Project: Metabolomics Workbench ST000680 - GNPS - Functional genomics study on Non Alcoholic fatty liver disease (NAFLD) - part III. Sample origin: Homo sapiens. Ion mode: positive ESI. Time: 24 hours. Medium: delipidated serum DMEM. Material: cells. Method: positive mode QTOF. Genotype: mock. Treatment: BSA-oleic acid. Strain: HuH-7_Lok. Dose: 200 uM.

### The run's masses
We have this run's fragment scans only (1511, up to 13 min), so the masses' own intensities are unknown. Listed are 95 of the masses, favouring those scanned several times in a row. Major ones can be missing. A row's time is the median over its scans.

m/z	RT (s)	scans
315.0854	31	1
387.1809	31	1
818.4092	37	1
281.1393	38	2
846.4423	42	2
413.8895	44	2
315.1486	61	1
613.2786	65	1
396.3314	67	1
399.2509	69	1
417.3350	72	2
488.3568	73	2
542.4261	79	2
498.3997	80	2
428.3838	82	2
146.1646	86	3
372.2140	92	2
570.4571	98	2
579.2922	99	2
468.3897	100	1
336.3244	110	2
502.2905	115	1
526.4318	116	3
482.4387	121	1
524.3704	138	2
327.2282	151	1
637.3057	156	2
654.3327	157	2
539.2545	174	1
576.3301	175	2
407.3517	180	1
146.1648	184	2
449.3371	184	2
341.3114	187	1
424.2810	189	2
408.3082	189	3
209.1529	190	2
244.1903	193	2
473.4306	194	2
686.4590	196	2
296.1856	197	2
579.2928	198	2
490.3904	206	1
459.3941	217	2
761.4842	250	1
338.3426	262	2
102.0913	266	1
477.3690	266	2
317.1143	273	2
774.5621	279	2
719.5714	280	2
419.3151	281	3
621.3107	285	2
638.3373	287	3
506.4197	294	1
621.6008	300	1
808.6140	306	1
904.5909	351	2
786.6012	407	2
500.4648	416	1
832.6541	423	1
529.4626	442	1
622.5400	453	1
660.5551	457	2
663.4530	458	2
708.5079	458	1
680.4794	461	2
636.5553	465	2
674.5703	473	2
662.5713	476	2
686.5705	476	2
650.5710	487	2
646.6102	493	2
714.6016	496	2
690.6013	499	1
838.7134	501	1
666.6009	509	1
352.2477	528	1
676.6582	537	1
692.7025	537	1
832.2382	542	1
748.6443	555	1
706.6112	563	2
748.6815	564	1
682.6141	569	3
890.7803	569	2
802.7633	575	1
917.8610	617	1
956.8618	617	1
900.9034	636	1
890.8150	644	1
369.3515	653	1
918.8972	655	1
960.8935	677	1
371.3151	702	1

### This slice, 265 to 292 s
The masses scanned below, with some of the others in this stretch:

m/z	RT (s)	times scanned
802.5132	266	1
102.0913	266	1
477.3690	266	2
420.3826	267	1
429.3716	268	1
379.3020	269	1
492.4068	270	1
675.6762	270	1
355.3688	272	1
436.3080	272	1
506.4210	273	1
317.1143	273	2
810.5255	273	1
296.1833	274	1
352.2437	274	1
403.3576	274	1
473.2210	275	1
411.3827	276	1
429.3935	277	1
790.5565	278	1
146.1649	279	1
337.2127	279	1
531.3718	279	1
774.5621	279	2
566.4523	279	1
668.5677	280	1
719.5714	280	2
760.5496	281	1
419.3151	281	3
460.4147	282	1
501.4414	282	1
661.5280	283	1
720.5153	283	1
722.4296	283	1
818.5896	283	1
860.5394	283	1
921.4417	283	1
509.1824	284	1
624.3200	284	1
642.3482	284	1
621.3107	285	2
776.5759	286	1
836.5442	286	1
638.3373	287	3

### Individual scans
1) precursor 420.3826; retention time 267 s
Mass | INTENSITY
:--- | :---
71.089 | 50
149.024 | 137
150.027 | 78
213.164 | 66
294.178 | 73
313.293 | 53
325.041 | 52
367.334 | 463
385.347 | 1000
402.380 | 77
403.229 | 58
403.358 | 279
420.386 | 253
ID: The ion is C27H50NO2+. Another ion of the same compound would help confirm this. (p = 0.95).
Annotated peaks:
213.164 = C16H21+
367.334 = C27H43+ (loss of 2 H2O + NH3)
385.347 = C27H45O+ (loss of H2O + NH3)
403.358 = C27H47O2+ (loss of NH3)
420.386 = C27H50NO2+ (precursor)

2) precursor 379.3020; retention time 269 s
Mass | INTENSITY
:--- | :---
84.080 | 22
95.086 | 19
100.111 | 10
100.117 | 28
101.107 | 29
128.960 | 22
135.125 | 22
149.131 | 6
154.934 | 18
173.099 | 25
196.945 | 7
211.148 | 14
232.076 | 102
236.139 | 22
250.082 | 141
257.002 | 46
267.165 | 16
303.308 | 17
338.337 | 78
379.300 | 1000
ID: Low-mass fragments fit 101.107 C5H13N2+, 100.111 C6H14N+, 95.086 C7H11+, 84.080 C5H10N+. Formula: undetermined. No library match.

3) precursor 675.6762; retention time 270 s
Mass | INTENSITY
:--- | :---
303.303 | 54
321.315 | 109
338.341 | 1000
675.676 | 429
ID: The ion is C44H87N2O2+. (p = 0.98). Likely class: Fatty Acyls.
Annotated peaks:
303.303 = C22H39+
321.315 = C22H41O+
338.341 = C22H44NO+
675.676 = C44H87N2O2+ (precursor)

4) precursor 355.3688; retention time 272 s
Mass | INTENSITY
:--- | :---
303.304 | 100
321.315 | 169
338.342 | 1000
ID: Tentative composition C22H47N2O+. (p = 0.81).
Annotated peaks:
338.342 = C22H44NO+ (loss of NH3)

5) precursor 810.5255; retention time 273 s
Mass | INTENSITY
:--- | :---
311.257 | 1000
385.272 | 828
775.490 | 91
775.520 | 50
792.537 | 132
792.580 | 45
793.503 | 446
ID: Ion C44H77NO10P+, likely [M+NH4]+ of C44H73O10P; structure open. (p = 0.96). Likely class: Glycerophospholipids.
Annotated peaks:
311.257 = C19H35O3+
775.490 = C44H72O9P+ (loss of H2O + NH3)
793.503 = C44H74O10P+ (loss of NH3)

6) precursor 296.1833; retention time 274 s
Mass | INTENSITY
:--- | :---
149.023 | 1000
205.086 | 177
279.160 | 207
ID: Likely Dibutyl phthalate, CCCCOC(=O)c1ccccc1C(=O)OCCCC or a close isomer (C16H22O4, [M+NH4]+). (p = 0.90). Likely class: Benzene and substituted derivatives.
Annotated peaks:
149.023 = C8H5O3+
279.160 = C16H23O4+ (loss of NH3)
Candidates for C16H22O4 [M+NH4]+, with the chance of each:
0.45 Dibutyl phthalate, CCCCOC(=O)c1ccccc1C(=O)OCCCC
0.03 Diisobutyl phthalate, CC(C)COC(=O)c1ccccc1C(=O)OCC(C)C
0.52 none of these

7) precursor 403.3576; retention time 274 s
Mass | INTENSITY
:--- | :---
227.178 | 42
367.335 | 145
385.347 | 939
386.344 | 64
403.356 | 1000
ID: Tentative composition C27H47O2+. Another ion of the same compound would help confirm this. (p = 0.86).
Annotated peaks:
367.335 = C27H43+ (loss of 2 H2O)
385.347 = C27H45O+ (loss of H2O)
403.356 = C27H47O2+ (precursor)

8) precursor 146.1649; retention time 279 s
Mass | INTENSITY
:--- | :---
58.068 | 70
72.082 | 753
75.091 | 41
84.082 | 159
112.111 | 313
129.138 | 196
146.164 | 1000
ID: Tentative composition C7H20N3+. The call may need more than this one scan.

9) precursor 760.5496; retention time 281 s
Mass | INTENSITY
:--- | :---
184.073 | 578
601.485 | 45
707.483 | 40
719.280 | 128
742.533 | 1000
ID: Tentative composition C41H79NO9P+. A better scan would help confirm this. (p = 0.71).
Annotated peaks:
184.073 = C5H15NO4P+
601.485 = C38H65O5+
742.533 = C41H77NO8P+ (loss of H2O)

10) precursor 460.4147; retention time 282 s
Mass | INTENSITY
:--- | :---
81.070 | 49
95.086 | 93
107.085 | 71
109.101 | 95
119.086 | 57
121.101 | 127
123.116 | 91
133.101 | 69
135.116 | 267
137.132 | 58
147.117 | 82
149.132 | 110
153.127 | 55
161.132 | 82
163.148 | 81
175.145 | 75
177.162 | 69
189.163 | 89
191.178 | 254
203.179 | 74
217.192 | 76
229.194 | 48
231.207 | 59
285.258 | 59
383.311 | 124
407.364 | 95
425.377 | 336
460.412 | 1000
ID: Ion C30H54NO2+, likely [M+NH4]+ of C30H50O2; structure open. (p = 0.97). Likely class: Prenol lipids.
Annotated peaks:
81.070 = C6H9+
95.086 = C7H11+
107.085 = C8H11+
109.101 = C8H13+
119.086 = C9H11+
121.101 = C9H13+
123.116 = C9H15+
133.101 = C10H13+
135.116 = C10H15+
137.132 = C10H17+
147.117 = C11H15+
149.132 = C11H17+
153.127 = C10H17O+
161.132 = C12H17+
163.148 = C12H19+
189.163 = C14H21+
191.178 = C14H23+
203.179 = C15H23+
229.194 = C17H25+
285.258 = C21H33+ (loss of C9H21NO2)
425.377 = C30H49O+ (loss of H2O + NH3)
460.412 = C30H54NO2+ (precursor)
Candidates for C30H50O2 [M+NH4]+, with the chance of each:
0.11 diepoxysqualene, CC(=CCCC=C(C)CCC=C(C)CCC1OC1(C)C)CCC=C(C)CCC1OC1(C)C
0.04 CC(=CCCC=C(C)CCC1OC1(C)C)CCC=C(C)CCC=C(C)CCC1OC1(C)C
0.03 Lup-20(29)-ene-2alpha,3beta-diol, C=C(C)C1CCC2(C)CCC3(C)C(CCC4C5(C)CC(O)C(O)C(C)(C)C5CCC43C)C12
0.82 none of these

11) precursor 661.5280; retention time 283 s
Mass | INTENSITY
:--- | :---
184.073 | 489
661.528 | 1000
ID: Fragments are those of a sphingomyelin. Mass fits SM 31:1;O2, C36H73N2O6P, as [M+H]+. Sum composition; the individual chains are not resolved.
Annotated peaks:
184.073 = C5H15NO4P+
661.528 = C36H74N2O6P+ (precursor)

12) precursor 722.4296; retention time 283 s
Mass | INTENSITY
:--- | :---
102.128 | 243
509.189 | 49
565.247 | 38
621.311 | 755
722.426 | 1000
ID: Low-mass fragments fit 102.128 C6H16N+. Formula candidates: C35H64NO14+, score 0.34. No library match.

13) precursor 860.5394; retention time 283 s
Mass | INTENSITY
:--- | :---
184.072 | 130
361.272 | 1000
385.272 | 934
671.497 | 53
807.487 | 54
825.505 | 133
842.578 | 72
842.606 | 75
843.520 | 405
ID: Tentative composition C48H79NO10P+.
Annotated peaks:
361.272 = C23H37O3+
825.505 = C48H74O9P+ (loss of H2O + NH3)
843.520 = C48H76O10P+ (loss of NH3)

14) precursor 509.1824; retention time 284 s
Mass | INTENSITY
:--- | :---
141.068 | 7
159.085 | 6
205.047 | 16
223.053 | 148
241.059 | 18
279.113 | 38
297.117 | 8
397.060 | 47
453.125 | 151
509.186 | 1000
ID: Reads as metal adduct ion. (p = 0.66)

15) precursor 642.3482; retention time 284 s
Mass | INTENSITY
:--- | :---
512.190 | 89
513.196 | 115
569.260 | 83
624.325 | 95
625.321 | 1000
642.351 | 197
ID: Losses from the precursor: NH3 to 625.321. Formula candidates: C32H52NO12+, score 0.62. Top candidate: [M+NH4]+ of C32H48O12. If C32H52NO12+: assigned ions: 625.321 C32H49O12+, 569.260 C28H41O12+, 513.196 C24H33O12+. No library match.

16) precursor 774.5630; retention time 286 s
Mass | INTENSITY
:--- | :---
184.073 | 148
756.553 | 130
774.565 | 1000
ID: Likely the lipid PC 34:2;O (C42H80NO9P, [M+H]+). (p = 0.74).
Annotated peaks:
184.073 = C5H15NO4P+
756.553 = C42H79NO8P+ (loss of H2O)
774.565 = C42H81NO9P+ (precursor)

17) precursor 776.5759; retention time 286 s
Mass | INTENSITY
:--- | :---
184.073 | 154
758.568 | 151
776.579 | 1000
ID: Tentative composition C42H83NO9P+. Another ion of the same compound would help confirm this. (p = 0.54).
Annotated peaks:
184.073 = C5H15NO4P+
758.568 = C42H81NO8P+ (loss of H2O)
776.579 = C42H83NO9P+ (precursor)

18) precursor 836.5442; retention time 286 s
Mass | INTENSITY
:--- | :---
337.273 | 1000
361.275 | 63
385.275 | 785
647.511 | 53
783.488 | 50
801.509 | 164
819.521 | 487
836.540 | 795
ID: The ion is C46H79NO10P+. (p = 0.99). Likely class: Glycerophospholipids.
Annotated peaks:
337.273 = C21H37O3+
361.275 = C23H37O3+
801.509 = C46H74O9P+ (loss of H2O + NH3)
836.540 = C46H79NO10P+ (precursor)

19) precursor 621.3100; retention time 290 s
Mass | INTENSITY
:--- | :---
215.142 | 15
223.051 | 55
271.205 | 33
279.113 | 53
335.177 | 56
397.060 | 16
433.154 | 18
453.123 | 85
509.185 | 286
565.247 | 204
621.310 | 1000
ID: Ion C33H51O7P2+, likely [M+H]+ of C33H50O7P2; structure open. (p = 0.93). Likely class: Benzene and substituted derivatives.
Annotated peaks:
215.142 = C15H19O+
223.051 = C11H12O3P+
271.205 = C19H27O+
335.177 = C19H28O3P+
397.060 = C17H19O7P2+
433.154 = C19H31O7P2+ (loss of C14H20)
453.123 = C21H27O7P2+ (loss of C12H24)
509.185 = C25H35O7P2+ (loss of C8H16)
565.247 = C29H43O7P2+ (loss of C4H8)
621.310 = C33H51O7P2+ (precursor)

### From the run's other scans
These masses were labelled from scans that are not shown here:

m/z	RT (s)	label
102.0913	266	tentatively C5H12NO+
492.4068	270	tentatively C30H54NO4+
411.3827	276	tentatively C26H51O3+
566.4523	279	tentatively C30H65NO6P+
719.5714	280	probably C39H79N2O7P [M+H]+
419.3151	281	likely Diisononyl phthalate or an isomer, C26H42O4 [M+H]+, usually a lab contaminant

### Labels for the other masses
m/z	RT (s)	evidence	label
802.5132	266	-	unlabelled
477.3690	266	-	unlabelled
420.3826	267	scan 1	probably C27H50NO2+
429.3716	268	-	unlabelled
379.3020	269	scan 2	unlabelled
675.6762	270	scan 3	C44H87N2O2+
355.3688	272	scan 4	tentatively C22H47N2O+
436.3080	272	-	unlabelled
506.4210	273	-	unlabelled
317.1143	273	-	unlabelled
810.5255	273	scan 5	probably C44H73O10P [M+NH4]+
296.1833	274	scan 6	likely Dibutyl phthalate or an isomer, C16H22O4 [M+NH4]+, usually a lab contaminant
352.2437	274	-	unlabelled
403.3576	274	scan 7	tentatively C27H47O2+
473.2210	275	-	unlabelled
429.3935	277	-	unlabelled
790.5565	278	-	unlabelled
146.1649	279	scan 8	tentatively C7H20N3+
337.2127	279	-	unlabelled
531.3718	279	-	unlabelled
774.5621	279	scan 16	likely PC 34:2;O, C42H80NO9P [M+H]+
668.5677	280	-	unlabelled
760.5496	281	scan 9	tentatively C41H79NO9P+
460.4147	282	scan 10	probably C30H50O2 [M+NH4]+
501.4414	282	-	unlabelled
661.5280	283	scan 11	SM 31:1;O2, C36H73N2O6P [M+H]+
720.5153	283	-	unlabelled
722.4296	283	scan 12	unlabelled
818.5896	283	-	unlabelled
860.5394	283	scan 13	tentatively C48H79NO10P+
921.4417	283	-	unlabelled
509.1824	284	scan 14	probably a metal adduct ion
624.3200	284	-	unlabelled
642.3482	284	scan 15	unlabelled
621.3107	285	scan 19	probably C33H50O7P2 [M+H]+
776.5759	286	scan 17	tentatively C42H83NO9P+
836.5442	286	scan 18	C46H79NO10P+
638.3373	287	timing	probably [M+NH4]+ of the molecule that gives 621.3107 (C33H50O7P2)

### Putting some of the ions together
- At 285 s, 2 masses probably come from one molecule, C33H50O7P2: 621.3107 [M+H]+ and 638.3373 [M+NH4]+.